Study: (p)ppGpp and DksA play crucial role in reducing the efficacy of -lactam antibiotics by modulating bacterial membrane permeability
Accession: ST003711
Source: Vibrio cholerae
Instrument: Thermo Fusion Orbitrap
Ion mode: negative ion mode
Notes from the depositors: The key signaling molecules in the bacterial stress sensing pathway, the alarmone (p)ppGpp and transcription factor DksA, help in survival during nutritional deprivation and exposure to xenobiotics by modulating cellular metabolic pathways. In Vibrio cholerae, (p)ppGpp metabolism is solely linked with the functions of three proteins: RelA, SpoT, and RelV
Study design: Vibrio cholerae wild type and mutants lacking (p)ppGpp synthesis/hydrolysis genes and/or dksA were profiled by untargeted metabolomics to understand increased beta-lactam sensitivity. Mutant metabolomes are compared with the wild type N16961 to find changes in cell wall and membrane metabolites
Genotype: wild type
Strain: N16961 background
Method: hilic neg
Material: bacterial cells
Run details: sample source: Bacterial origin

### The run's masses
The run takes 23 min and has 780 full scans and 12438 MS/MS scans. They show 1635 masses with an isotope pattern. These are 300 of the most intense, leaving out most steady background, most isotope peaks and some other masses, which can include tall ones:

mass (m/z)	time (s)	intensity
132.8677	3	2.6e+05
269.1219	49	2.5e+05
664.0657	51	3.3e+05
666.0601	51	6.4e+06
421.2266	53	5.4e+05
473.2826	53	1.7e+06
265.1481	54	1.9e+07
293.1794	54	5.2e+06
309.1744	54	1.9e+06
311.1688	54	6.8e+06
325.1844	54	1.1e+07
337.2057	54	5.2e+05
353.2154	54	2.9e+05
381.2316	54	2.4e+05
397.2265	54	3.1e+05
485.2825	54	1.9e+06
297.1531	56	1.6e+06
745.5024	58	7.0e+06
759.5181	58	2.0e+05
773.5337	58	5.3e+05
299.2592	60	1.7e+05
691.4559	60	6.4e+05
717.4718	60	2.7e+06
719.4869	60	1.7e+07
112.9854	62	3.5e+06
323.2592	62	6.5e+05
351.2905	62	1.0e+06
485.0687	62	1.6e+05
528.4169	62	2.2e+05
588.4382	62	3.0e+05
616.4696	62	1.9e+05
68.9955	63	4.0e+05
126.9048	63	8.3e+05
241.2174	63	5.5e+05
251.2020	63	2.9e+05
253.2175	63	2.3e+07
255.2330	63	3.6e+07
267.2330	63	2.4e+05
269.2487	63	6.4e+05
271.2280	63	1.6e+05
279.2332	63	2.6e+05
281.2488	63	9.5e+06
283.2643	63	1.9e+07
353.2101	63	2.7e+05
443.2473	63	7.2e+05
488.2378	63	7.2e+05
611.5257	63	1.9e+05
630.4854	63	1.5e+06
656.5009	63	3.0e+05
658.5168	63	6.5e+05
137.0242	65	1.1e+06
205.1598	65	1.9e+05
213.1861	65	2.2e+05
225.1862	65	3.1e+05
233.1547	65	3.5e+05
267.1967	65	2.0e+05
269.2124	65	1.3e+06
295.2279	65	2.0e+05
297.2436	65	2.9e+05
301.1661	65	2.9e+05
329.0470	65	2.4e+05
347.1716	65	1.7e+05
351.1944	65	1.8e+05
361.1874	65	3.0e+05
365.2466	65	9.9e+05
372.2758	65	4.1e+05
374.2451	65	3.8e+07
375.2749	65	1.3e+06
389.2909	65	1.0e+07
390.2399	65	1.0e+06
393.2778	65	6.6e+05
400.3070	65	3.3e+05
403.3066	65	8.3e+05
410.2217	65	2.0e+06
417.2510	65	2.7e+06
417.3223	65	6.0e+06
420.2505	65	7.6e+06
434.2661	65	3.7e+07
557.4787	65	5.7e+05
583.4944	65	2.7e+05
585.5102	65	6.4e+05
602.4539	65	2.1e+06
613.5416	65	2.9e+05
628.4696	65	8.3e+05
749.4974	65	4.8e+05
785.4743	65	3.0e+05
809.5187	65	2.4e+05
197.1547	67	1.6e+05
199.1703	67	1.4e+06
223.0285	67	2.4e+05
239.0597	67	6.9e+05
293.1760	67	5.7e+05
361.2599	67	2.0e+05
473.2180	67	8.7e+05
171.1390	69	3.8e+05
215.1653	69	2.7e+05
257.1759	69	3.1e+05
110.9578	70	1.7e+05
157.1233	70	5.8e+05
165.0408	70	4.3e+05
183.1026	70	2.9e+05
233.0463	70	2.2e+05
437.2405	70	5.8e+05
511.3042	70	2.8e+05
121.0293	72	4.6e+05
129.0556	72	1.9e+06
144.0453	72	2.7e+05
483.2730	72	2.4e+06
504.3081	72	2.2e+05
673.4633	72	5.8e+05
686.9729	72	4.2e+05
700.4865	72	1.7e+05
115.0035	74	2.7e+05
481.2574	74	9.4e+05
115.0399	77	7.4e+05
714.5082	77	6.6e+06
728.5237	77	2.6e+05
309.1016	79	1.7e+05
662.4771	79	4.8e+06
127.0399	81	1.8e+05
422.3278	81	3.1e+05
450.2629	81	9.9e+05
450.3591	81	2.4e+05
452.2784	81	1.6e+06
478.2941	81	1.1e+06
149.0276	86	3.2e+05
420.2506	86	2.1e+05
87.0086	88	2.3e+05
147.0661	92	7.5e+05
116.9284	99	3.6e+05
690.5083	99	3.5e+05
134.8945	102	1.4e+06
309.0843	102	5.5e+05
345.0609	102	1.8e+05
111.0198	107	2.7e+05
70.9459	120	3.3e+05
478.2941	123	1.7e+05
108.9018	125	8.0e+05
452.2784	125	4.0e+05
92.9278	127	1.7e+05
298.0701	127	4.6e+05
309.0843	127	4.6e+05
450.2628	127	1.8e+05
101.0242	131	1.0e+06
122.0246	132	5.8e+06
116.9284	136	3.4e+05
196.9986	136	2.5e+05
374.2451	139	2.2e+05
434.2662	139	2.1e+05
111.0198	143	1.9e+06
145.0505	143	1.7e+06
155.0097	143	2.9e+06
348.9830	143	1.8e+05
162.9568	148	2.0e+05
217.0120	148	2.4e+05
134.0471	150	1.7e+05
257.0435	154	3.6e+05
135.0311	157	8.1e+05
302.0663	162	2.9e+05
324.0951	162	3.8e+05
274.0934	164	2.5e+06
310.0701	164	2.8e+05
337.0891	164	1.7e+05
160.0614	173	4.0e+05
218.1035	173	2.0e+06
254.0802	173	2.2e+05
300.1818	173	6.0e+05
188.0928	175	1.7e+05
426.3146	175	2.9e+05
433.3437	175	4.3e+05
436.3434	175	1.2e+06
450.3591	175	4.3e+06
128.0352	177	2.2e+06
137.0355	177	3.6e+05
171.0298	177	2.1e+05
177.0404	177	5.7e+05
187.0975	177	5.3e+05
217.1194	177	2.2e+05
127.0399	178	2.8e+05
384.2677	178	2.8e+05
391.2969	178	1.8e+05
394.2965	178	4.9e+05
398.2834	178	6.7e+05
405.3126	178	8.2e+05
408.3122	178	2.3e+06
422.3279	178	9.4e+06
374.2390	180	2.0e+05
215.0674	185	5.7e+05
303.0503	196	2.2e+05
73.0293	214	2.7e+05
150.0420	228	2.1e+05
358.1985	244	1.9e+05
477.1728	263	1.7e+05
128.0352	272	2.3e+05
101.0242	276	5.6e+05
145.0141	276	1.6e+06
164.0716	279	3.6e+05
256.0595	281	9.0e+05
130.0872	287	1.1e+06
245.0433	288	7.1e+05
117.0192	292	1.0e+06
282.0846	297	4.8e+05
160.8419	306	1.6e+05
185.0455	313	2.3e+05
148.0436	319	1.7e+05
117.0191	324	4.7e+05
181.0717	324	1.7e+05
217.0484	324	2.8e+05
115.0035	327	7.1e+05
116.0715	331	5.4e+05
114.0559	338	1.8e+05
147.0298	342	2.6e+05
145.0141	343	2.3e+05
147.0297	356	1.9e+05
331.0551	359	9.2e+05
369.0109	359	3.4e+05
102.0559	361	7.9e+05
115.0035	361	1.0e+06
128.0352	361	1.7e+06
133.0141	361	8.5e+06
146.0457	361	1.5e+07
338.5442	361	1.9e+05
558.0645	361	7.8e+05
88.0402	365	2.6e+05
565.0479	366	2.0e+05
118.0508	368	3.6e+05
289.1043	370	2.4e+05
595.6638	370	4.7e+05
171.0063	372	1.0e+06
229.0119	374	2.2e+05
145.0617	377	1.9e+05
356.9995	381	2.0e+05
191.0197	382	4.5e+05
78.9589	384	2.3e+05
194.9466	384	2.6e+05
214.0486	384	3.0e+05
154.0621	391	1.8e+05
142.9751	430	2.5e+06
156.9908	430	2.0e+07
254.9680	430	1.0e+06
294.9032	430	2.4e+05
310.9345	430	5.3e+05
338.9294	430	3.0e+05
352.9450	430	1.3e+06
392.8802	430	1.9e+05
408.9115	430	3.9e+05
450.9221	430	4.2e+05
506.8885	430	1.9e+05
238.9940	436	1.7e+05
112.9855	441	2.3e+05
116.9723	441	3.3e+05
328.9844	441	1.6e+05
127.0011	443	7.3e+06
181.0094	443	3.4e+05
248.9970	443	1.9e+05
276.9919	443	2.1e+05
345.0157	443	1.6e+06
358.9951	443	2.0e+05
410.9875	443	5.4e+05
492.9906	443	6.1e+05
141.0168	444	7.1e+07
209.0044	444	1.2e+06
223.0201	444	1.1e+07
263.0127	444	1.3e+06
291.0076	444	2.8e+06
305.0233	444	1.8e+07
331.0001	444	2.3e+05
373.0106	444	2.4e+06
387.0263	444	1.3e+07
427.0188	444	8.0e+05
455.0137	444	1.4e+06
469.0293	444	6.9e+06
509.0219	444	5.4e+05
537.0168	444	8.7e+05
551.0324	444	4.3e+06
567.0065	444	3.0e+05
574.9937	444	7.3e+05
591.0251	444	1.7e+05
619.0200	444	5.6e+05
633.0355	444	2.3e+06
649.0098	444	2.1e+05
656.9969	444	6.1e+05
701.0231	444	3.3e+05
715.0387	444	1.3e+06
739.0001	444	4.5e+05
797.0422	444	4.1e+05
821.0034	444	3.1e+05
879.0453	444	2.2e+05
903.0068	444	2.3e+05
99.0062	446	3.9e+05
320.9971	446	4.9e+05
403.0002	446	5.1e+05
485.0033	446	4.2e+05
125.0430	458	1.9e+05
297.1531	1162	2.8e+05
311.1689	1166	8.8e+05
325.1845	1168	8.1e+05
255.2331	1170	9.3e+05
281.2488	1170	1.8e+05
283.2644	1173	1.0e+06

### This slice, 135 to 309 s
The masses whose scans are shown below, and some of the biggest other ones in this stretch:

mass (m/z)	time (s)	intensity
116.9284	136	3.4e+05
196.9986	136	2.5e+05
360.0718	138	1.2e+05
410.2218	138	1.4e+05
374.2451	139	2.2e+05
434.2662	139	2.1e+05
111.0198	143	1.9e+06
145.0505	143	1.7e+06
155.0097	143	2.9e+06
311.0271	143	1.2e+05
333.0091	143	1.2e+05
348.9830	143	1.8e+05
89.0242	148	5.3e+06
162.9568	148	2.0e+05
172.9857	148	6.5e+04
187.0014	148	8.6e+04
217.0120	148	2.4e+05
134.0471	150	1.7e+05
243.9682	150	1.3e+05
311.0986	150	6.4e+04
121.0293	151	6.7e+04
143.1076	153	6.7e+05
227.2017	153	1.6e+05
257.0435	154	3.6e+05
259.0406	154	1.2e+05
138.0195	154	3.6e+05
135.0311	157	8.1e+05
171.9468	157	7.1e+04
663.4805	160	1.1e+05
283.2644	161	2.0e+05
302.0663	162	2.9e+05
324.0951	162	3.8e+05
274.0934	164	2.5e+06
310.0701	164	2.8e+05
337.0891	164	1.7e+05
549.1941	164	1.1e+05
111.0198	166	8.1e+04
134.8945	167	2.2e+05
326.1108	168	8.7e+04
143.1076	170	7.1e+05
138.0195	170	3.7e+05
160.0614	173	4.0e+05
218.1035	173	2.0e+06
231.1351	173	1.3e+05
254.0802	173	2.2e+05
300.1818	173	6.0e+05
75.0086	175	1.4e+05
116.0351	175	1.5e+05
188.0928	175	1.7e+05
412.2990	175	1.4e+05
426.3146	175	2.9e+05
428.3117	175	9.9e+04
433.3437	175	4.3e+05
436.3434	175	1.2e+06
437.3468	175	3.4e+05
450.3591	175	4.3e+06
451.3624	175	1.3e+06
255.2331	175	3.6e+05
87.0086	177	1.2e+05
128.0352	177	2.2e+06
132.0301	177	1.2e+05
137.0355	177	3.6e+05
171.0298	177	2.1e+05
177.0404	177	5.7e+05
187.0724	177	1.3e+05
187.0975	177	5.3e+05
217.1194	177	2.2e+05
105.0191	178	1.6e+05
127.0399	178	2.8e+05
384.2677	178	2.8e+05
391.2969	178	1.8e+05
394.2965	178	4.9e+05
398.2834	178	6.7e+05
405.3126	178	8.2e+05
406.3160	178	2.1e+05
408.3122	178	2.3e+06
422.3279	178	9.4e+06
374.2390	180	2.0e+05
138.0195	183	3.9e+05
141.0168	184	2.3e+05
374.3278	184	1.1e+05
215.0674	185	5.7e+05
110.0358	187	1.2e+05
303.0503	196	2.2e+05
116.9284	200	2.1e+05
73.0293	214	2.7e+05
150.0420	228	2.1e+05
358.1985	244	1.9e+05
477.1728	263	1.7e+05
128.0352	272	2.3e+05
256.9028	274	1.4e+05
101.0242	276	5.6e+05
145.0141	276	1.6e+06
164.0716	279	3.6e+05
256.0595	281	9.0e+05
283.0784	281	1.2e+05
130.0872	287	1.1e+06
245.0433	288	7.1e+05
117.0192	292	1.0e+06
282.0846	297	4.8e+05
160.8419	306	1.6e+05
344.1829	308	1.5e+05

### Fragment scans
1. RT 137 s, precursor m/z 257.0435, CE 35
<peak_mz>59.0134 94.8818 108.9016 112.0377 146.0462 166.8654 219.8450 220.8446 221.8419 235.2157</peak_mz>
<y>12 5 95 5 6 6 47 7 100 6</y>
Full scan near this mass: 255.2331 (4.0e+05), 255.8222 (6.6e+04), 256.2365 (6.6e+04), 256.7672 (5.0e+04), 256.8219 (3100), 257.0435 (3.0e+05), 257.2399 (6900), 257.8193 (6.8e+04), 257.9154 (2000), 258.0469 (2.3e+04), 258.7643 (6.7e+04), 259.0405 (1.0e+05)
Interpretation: Likely inorganic or metal-containing ion.

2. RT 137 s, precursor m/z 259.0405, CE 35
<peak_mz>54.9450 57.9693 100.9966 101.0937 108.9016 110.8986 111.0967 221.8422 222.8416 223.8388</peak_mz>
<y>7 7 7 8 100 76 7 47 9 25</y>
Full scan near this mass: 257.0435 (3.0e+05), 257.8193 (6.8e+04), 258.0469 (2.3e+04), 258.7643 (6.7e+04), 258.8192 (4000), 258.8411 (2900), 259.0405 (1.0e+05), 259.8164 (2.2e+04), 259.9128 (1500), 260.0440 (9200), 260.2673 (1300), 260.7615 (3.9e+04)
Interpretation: Likely inorganic or metal-containing ion.

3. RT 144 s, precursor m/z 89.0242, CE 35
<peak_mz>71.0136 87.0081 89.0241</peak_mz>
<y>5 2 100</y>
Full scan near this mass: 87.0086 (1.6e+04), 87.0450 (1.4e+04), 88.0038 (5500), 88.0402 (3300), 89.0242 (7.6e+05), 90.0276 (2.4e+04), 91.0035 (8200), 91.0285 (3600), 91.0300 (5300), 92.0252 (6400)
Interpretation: [M-H]- of C3H6O3, probably Lactic acid, CC(O)C(=O)O.
Ranked candidates for C3H6O3 [M-H]-:
- Lactic acid, CC(O)C(=O)O, p=71%
- Dihydroxyacetone, O=C(CO)CO, p=8%
- something else, p=21%
Fragment ions:
- 89.0241: C3H5O3- (precursor)
- 71.0136: C3H3O2- loss of H2O

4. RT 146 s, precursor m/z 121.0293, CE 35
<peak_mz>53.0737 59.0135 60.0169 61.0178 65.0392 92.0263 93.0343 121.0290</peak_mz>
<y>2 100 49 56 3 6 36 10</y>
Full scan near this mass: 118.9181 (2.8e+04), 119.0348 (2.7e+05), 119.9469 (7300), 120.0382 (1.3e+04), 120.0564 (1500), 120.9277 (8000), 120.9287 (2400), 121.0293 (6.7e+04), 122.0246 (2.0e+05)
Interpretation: C7H5O2-; most likely C7H6O2 as [M-H]-. No structure assigned.

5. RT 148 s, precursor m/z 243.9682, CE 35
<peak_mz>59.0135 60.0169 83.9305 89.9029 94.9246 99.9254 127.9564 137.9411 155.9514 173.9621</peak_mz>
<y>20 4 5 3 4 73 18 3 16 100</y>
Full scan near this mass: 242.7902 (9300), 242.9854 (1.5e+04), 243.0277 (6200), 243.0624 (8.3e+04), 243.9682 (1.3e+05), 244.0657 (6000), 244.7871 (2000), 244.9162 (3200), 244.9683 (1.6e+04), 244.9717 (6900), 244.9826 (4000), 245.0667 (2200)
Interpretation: Likely inorganic or metal-containing ion.

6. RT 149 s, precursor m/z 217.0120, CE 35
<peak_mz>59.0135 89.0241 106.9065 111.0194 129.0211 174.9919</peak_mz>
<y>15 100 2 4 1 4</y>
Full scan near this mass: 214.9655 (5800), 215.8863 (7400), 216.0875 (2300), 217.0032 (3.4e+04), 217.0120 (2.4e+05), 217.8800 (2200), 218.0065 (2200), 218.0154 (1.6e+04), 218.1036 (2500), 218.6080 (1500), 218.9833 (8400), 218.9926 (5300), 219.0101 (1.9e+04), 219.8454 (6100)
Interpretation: Ranked ion formulas (unconfirmed): C4H10O8P-, score 0.84. If C4H10O8P-: peaks explained: 89.0241 C3H5O3-, 59.0135 C2H3O2-.

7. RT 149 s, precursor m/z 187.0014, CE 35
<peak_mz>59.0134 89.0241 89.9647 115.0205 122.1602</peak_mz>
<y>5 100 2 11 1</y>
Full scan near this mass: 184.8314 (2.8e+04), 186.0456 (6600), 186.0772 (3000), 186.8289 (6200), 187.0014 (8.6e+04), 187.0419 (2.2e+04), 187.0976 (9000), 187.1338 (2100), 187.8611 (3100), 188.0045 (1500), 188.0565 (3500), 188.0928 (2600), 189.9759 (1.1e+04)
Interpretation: Mass differences fit H3PO4 to 89.0241. Ranked ion formulas (unconfirmed): C3H8O7P-, score 0.89. If right, neutral C3H9O7P, [M-H]-. If C3H8O7P-: peaks explained: 89.0241 C3H5O3-, 59.0134 C2H3O2-.

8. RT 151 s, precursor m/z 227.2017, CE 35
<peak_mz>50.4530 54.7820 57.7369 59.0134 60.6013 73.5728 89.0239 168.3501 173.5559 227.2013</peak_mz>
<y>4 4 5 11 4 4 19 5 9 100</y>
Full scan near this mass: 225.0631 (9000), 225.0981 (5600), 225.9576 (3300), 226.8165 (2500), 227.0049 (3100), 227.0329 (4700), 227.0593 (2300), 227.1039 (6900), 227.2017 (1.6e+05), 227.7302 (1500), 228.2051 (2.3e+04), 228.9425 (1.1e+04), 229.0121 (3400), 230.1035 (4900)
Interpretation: Composition C14H27O2-; not identified further. This scan alone may not settle the call.

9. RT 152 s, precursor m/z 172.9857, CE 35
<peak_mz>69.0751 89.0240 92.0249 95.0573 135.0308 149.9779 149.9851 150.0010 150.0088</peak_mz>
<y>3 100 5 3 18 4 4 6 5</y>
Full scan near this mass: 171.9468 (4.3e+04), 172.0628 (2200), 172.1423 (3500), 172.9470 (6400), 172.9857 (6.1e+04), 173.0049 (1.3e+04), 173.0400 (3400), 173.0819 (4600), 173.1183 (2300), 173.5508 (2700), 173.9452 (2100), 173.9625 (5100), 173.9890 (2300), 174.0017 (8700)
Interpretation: No confident match or formula.

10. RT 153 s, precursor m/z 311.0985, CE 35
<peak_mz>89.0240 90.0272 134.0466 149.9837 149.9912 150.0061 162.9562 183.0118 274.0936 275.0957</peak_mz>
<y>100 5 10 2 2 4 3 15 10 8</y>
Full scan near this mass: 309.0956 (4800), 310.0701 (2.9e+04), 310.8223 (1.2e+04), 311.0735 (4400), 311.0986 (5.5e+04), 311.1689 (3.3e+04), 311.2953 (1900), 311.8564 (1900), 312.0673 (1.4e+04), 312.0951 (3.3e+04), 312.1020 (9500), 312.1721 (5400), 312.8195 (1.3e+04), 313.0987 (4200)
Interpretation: Ranked ion formulas (unconfirmed): C11H19O10-, score 0.57. If right, neutral C11H20O10, [M-H]-.

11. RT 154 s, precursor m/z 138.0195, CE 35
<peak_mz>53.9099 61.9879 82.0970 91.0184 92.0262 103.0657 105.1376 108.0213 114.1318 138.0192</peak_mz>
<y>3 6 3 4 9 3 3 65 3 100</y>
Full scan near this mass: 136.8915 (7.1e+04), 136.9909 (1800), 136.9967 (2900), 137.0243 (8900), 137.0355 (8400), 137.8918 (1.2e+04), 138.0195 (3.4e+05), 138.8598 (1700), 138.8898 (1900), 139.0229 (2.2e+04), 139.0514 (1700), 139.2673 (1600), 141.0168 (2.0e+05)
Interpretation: C6H4NO3-; most likely C6H5NO3 as [M-H]-. No structure assigned.

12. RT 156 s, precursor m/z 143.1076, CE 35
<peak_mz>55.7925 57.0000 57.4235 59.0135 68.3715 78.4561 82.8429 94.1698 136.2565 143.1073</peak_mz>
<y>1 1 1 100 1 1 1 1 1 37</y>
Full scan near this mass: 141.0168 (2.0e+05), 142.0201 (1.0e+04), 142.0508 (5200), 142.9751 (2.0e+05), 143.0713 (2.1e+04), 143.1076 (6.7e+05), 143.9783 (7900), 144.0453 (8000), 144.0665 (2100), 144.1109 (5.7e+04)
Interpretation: C8H15O2-; most likely C8H16O2 as [M-H]-. No structure assigned. This scan alone may not settle the call.
Ranked candidates for C8H16O2 [M-H]-:
- Hexyl acetate, CCCCCCOC(C)=O, p=22%
- something else, p=78%
Fragment ions:
- 143.1073: C8H15O2- (precursor)
- 59.0135: C2H3O2- loss of C6H12

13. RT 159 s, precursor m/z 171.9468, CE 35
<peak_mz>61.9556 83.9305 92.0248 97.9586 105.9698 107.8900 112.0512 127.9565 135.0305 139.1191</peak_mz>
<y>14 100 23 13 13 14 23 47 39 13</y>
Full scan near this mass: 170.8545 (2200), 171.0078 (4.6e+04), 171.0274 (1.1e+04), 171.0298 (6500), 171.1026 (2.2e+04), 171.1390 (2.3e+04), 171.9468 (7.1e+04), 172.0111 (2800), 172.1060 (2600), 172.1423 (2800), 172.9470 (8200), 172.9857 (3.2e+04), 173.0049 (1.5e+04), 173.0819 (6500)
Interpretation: Likely inorganic or metal-containing ion.

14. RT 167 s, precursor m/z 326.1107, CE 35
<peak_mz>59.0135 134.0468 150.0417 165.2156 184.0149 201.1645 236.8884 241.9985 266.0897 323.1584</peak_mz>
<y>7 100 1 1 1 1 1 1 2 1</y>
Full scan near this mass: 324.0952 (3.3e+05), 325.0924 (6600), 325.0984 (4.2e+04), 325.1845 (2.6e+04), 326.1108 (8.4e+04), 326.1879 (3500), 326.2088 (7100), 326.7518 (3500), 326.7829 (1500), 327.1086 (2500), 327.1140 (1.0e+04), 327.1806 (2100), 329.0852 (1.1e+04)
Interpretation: [M+CH3COO]- of C10H13N5O4, probably Adenosine, Nc1ncnc2c1ncn2C1OC(CO)C(O)C1O.
Ranked candidates for C10H13N5O4 [M+CH3COO]-:
- Adenosine, Nc1ncnc2c1ncn2C1OC(CO)C(O)C1O, p=72%
- something else, p=28%
Fragment ions:
- 134.0468: C5H4N5- deprotonated adenine
- 59.0135: C2H3O2-

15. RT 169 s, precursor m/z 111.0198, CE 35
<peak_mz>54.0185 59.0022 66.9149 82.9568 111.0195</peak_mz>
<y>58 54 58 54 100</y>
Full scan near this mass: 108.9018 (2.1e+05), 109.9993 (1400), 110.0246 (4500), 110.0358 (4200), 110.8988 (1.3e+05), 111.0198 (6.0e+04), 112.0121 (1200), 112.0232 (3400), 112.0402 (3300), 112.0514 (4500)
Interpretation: Composition C4H3N2O2-; not identified further. This scan alone may not settle the call. Some main peaks are unassigned, so the spectrum may be mixed. The spectrum may be mixed.

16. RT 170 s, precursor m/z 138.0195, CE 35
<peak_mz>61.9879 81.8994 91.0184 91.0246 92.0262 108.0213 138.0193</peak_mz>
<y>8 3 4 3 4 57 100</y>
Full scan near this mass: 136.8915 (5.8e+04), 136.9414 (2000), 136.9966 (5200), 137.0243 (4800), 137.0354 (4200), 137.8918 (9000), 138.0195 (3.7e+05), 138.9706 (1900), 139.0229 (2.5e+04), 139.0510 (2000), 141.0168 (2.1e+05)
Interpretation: Composition C6H4NO3-; not identified further.

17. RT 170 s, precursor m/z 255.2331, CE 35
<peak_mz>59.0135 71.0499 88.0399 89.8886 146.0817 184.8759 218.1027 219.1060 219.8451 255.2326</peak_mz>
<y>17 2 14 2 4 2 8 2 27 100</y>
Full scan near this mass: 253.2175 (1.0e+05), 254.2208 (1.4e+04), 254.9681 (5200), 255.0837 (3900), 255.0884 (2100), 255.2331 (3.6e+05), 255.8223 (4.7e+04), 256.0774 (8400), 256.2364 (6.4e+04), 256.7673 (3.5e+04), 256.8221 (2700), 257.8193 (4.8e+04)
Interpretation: Tentative composition C16H31O2-. May be an in-source fragment.

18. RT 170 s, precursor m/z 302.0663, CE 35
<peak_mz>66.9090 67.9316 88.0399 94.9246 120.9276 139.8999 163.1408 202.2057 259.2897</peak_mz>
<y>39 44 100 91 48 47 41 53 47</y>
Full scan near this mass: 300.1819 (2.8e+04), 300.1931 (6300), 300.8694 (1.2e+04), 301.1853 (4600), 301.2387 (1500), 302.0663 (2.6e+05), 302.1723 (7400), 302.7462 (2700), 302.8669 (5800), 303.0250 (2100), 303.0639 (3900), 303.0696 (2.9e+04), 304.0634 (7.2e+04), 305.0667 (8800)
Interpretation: Appears at about the same time as scan 14, and the two masses fit one molecule, C10H13N5O4, as [M+CH3COO]- there and [M+Cl]- here. So this ion is probably C10H13ClN5O4-.

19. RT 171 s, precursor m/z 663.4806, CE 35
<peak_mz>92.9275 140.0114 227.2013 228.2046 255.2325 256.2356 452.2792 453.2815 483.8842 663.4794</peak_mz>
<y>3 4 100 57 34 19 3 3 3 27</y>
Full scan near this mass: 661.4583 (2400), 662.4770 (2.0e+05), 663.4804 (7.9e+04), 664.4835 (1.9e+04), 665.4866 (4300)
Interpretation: Lipid PE 30:0 (C35H70NO8P, [M-H]-); chains and positions are not fixed. The selected precursor is its M+1 isotope peak.

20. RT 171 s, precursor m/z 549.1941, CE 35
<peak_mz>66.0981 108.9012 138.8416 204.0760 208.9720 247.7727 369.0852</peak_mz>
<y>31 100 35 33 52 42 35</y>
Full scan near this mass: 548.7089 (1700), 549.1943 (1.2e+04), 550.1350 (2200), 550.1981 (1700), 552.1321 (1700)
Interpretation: Composition C22H33N2O14-; not identified further. Another ion of the same compound would help confirm this. Some main peaks are unassigned, so the spectrum may be mixed.

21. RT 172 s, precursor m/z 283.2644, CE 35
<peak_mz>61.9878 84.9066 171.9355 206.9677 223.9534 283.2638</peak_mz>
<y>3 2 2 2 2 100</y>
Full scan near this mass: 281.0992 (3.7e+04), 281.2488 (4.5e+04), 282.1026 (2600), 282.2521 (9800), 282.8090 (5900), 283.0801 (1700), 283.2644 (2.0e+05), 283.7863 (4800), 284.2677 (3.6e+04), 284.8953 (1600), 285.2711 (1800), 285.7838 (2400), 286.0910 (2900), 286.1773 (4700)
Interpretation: Tentative composition C18H35O2-.

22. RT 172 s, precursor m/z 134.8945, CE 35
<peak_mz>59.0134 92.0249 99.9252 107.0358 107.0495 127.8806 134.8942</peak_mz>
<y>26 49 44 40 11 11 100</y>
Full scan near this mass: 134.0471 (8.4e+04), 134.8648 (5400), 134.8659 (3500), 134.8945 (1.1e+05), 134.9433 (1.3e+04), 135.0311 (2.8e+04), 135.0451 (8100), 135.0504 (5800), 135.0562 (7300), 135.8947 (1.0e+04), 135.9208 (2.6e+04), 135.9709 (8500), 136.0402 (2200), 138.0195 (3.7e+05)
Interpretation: No annotation.

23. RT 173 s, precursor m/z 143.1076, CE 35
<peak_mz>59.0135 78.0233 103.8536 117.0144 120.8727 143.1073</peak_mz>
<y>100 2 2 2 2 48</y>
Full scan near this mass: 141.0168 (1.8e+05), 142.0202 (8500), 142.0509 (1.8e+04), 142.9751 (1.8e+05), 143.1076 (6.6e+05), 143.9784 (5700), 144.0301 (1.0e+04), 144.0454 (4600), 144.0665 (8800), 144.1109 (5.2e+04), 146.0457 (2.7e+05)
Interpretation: C8H15O2-; most likely C8H16O2 as [M-H]-. No structure assigned.
Ranked candidates for C8H16O2 [M-H]-:
- Hexyl acetate, CCCCCCOC(C)=O, p=25%
- something else, p=75%
Fragment ions:
- 143.1073: C8H15O2- (precursor)
- 59.0135: C2H3O2- loss of C6H12

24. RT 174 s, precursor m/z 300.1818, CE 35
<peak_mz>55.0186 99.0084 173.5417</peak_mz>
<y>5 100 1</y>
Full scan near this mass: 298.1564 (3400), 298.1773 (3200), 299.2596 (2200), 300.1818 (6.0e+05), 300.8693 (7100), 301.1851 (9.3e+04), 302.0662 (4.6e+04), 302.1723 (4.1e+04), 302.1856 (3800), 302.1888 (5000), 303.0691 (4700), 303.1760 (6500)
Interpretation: C15H26NO5-; most likely C15H27NO5 as [M-H]-. No structure assigned.
Fragment ions:
- 99.0084: C4H3O3-
- 55.0186: C3H3O-

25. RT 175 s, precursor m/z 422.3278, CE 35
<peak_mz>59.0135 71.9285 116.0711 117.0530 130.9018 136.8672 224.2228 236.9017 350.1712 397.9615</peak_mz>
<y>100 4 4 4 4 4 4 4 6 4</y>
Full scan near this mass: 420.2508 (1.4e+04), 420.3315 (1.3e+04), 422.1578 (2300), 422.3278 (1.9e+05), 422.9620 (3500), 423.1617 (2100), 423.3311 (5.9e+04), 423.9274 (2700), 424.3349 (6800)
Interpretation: Tentative composition C25H44NO4-. This scan alone may not settle the call.
Fragment ions:
- 116.0711: C5H10NO2-
- 59.0135: C2H3O2-

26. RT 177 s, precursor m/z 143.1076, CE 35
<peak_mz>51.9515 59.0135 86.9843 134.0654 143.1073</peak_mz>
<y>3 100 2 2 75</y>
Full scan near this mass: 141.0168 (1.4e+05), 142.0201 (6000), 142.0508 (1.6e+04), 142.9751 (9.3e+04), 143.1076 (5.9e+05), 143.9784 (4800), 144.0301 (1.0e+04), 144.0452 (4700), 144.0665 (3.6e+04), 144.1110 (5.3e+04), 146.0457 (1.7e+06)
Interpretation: C8H15O2-; most likely C8H16O2 as [M-H]-. No structure assigned.
Ranked candidates for C8H16O2 [M-H]-:
- Hexyl acetate, CCCCCCOC(C)=O, p=25%
- something else, p=75%
Fragment ions:
- 143.1073: C8H15O2- (precursor)
- 59.0135: C2H3O2- loss of C6H12

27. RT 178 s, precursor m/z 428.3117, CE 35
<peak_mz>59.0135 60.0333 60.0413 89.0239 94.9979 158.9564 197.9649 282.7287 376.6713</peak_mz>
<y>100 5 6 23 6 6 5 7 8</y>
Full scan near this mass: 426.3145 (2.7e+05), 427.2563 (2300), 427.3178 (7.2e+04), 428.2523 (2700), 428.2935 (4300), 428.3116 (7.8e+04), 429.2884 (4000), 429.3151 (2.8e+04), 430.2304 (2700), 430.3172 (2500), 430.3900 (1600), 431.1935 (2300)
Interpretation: Not annotated.

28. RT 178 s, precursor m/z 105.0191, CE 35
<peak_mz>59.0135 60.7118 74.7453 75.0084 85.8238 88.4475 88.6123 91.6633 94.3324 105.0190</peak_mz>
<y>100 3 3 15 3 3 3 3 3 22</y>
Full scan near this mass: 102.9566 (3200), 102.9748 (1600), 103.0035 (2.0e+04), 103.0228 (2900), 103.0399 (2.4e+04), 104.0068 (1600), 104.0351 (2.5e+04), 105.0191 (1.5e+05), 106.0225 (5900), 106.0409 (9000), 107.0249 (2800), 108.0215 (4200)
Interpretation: Composition C3H5O4-; not identified further.
Fragment ions:
- 105.0190: C3H5O4- (precursor)
- 75.0084: C2H3O3- loss of CH2O
- 59.0135: C2H3O2- loss of CH2O2

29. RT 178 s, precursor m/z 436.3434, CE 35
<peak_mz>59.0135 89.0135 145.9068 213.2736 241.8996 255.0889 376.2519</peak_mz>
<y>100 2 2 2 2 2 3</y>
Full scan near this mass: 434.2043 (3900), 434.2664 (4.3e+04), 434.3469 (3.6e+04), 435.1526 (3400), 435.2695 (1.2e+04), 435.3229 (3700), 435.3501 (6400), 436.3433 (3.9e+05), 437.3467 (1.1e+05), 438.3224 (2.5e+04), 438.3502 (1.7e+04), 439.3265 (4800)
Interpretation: Tentative composition C26H46NO4-.
Fragment ions:
- 59.0135: C2H3O2-

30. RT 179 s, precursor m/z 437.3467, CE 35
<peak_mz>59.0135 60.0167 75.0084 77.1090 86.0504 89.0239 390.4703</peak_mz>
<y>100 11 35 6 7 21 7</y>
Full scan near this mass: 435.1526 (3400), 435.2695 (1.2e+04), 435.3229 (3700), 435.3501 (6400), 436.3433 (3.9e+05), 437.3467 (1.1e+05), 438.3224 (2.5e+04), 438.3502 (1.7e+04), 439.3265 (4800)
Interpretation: Tentative composition C26H46NO4-. The selected precursor is its M+1 isotope peak.

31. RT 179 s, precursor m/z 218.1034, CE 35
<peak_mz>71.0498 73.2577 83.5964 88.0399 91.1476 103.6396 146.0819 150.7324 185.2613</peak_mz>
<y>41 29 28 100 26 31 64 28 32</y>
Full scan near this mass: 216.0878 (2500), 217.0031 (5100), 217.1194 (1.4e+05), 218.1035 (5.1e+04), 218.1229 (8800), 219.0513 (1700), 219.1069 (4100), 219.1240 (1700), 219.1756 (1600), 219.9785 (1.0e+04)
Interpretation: Best structure, with high confidence: pantothenic acid, CC(C)(CO)C(O)C(=O)NCCC(=O)O (C9H17NO5, [M-H]-).
Ranked candidates for C9H17NO5 [M-H]-:
- pantothenic acid, CC(C)(CO)C(O)C(=O)NCCC(=O)O, p=96%
- something else, p=4%
Fragment ions:
- 146.0819: C6H12NO3- loss of C3H4O2
- 88.0399: C3H6NO2-
- 71.0498: C4H7O-

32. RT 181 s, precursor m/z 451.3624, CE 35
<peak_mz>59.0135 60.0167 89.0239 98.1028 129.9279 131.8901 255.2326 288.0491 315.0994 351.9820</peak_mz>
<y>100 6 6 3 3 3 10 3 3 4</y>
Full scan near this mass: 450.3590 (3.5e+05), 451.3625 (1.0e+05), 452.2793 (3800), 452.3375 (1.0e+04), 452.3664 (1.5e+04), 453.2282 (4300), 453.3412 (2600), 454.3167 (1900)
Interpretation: Composition C27H48NO4-; not identified further. The selected precursor is its M+1 isotope peak.

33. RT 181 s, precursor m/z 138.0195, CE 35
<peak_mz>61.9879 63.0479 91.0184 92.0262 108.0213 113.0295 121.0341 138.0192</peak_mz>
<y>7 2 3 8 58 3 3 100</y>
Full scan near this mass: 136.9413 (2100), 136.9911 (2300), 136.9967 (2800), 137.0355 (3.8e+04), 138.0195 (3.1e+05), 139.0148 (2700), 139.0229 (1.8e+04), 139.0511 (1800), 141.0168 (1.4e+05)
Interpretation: Composition C6H4NO3-; not identified further.

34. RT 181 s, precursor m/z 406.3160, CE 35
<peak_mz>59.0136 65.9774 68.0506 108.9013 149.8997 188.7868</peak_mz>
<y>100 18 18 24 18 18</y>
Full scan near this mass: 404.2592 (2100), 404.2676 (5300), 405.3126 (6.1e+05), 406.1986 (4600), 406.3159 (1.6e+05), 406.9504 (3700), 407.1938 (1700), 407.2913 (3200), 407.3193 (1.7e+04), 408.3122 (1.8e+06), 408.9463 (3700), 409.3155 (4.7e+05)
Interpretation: Unassigned.

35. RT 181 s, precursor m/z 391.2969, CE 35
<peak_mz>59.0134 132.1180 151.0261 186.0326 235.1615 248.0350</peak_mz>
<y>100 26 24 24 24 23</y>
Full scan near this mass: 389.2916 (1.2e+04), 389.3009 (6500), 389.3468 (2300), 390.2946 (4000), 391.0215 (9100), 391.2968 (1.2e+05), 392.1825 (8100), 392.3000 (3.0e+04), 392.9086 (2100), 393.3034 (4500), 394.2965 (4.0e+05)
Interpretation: Ranked ion formulas (unconfirmed): C23H39N2O3-, score 0.38.

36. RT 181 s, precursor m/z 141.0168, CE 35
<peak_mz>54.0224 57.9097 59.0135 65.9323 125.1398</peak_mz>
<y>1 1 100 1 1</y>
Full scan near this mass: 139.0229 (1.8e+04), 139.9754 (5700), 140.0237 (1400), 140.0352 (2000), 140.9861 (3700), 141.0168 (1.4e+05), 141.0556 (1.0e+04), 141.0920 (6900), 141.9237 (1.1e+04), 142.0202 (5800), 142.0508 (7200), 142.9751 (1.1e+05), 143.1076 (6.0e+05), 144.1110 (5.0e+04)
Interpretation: Ranked ion formulas (unconfirmed): C4H4F3O2-, score 0.85. If right, neutral C4H5F3O2, [M-H]-.

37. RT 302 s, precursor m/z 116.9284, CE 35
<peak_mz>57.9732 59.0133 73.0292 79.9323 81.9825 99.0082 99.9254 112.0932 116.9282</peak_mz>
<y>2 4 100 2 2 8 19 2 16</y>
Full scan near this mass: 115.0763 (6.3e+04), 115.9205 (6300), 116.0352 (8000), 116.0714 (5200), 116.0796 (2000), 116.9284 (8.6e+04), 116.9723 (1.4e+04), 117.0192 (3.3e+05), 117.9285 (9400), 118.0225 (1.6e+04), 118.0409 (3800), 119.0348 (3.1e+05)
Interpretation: Unassigned. The spectrum may be mixed.

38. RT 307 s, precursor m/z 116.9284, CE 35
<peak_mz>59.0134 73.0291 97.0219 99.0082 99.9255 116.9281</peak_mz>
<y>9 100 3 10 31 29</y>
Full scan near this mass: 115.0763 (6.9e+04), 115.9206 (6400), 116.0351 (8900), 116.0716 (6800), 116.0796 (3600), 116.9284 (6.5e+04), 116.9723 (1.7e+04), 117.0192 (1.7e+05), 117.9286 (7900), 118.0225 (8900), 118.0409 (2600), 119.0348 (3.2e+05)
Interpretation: No confident match or formula. The spectrum may be mixed.

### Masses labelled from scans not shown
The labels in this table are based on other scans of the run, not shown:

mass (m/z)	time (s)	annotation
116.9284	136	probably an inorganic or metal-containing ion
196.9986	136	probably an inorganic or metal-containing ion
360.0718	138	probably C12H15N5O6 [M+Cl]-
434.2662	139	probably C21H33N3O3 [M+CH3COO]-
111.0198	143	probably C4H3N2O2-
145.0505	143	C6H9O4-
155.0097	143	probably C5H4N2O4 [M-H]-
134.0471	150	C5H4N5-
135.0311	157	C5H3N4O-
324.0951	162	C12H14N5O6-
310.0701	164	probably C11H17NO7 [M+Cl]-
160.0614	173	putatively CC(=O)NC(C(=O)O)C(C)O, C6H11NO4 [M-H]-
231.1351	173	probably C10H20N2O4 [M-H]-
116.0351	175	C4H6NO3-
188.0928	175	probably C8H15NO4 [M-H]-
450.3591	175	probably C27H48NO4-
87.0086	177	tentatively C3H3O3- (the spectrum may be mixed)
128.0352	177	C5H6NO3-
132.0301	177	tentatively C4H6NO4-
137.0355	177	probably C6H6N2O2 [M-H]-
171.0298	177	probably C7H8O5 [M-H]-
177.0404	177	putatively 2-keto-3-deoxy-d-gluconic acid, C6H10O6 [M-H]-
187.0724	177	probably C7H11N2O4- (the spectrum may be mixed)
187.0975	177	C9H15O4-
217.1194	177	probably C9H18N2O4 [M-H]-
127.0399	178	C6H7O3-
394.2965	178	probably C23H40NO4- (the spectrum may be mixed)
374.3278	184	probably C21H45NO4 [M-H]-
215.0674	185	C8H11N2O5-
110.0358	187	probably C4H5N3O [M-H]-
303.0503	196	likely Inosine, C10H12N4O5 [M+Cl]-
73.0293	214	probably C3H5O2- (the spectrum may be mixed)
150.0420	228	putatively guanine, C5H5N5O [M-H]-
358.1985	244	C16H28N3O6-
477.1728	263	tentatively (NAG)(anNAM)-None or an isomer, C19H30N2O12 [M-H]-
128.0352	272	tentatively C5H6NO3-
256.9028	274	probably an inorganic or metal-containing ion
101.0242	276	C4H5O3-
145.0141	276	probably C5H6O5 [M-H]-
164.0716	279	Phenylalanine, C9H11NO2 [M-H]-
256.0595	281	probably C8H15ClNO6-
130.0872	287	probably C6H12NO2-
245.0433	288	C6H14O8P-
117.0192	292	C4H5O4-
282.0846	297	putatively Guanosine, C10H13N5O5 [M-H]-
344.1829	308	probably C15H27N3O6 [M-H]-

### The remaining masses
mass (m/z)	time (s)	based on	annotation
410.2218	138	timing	probably [M+Cl]- of the molecule that gives 434.2662 (C21H33N3O3)
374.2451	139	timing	probably [M-H]- of the molecule that gives 434.2662 (C21H33N3O3)
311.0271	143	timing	probably [2M-H]- of the molecule that gives 155.0097 (C5H4N2O4)
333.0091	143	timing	probably [2M+Na-2H]- of the molecule that gives 155.0097 (C5H4N2O4)
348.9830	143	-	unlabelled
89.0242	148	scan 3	likely Lactic acid, C3H6O3 [M-H]-
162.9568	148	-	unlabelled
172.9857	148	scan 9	unlabelled
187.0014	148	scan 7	unlabelled
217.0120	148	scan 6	unlabelled
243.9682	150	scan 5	probably an inorganic or metal-containing ion
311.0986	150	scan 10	unlabelled
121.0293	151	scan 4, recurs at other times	probably C7H6O2 [M-H]- (perhaps background, or a peak's tail)
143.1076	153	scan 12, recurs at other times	probably C8H16O2 [M-H]- (perhaps background, or a peak's tail)
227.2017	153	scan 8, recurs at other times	probably C14H27O2- (perhaps background, or a peak's tail)
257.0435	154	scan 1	probably an inorganic or metal-containing ion
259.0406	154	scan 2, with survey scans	probably an isotope peak of 257.0435
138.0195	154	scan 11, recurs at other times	probably C6H5NO3 [M-H]- (perhaps background, or a peak's tail)
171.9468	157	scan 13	probably an inorganic or metal-containing ion
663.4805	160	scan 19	perhaps an isotope peak of C35H69NO8P-
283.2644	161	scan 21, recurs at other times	tentatively C18H35O2- (perhaps background, or a peak's tail)
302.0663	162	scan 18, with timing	probably [M+Cl]- of the molecule that gives 326.1108 (likely Adenosine)
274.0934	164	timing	probably [M-H]- of the molecule that gives 310.0701 (C11H17NO7)
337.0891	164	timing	probably [M+NO3]- of the molecule that gives 310.0701 (C11H17NO7)
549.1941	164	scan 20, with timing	probably [2M-H]- of the molecule that gives 310.0701 (C11H17NO7)
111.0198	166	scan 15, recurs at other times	probably C4H3N2O2- (the spectrum may be mixed) (perhaps background, or a peak's tail)
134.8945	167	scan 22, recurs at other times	unlabelled (perhaps background, or a peak's tail)
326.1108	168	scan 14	likely Adenosine, C10H13N5O4 [M+CH3COO]-
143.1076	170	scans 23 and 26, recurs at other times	probably C8H16O2 [M-H]- (perhaps background, or a peak's tail)
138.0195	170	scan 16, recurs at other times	probably C6H4NO3- (perhaps background, or a peak's tail)
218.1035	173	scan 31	pantothenic acid, C9H17NO5 [M-H]-
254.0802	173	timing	probably [M+Cl]- of the molecule that gives 218.1035 (pantothenic acid)
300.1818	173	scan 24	probably C15H27NO5 [M-H]-
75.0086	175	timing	probably an in-source fragment of the molecule that gives 105.0191 (C3H5O4-)
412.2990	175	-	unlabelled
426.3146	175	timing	probably [M+Cl]- of the molecule that gives 450.3591 (C25H45NO2)
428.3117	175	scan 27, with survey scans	probably an isotope peak of 426.3146
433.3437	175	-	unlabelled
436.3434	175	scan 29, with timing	probably [M+HCOO]- of the molecule that gives 450.3591 (C25H45NO2)
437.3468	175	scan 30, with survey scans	probably an isotope peak of 436.3434
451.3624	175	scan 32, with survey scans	probably an isotope peak of 450.3591
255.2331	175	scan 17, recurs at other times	tentatively C16H31O2- (perhaps background, or a peak's tail)
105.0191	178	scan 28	C3H5O4-
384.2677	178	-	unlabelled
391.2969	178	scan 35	unlabelled
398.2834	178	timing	probably [M+Cl]- of the molecule that gives 422.3279 (tentatively C23H41NO2)
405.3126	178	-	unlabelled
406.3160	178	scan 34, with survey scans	probably an isotope peak of 405.3126
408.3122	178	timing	probably [M+HCOO]- of the molecule that gives 422.3279 (tentatively C23H41NO2)
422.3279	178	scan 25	tentatively C25H44NO4-, which with 408.3122 and 398.2834 fits [M+CH3COO]- of C23H41NO2
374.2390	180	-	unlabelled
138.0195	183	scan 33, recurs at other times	probably C6H4NO3- (perhaps background, or a peak's tail)
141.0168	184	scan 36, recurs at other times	unlabelled (perhaps background, or a peak's tail)
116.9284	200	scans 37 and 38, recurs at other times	unlabelled (perhaps background, or a peak's tail)
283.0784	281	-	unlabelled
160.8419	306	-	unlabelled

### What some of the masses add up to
- At 139 s, 3 masses probably come from one molecule, C21H33N3O3: 434.2662 [M+CH3COO]-, 374.2451 [M-H]- and 410.2218 [M+Cl]-.
- At 143 s, 3 masses probably come from one molecule, C5H4N2O4: 155.0097 [M-H]-, 311.0271 [2M-H]- and 333.0091 [2M+Na-2H]-.
- At 164 s, 4 masses probably come from one molecule, C11H17NO7: 310.0701 [M+Cl]-, 274.0934 [M-H]-, 337.0891 [M+NO3]- and 549.1941 [2M-H]-.
- At 168 s, 2 masses probably come from one molecule, likely Adenosine (C10H13N5O4): 326.1108 [M+CH3COO]- and 302.0663 [M+Cl]-.
- At 173 s, 2 masses probably come from one molecule, pantothenic acid (C9H17NO5): 218.1035 [M-H]- and 254.0802 [M+Cl]-.
- At 175 s, 3 masses probably come from one molecule, C25H45NO2: 450.3591 [M+CH3COO]-, 436.3434 [M+HCOO]- and 426.3146 [M+Cl]-.
- At 178 s, 3 masses probably come from one molecule, C23H41NO2: 422.3279 [M+CH3COO]-, 408.3122 [M+HCOO]- and 398.2834 [M+Cl]-.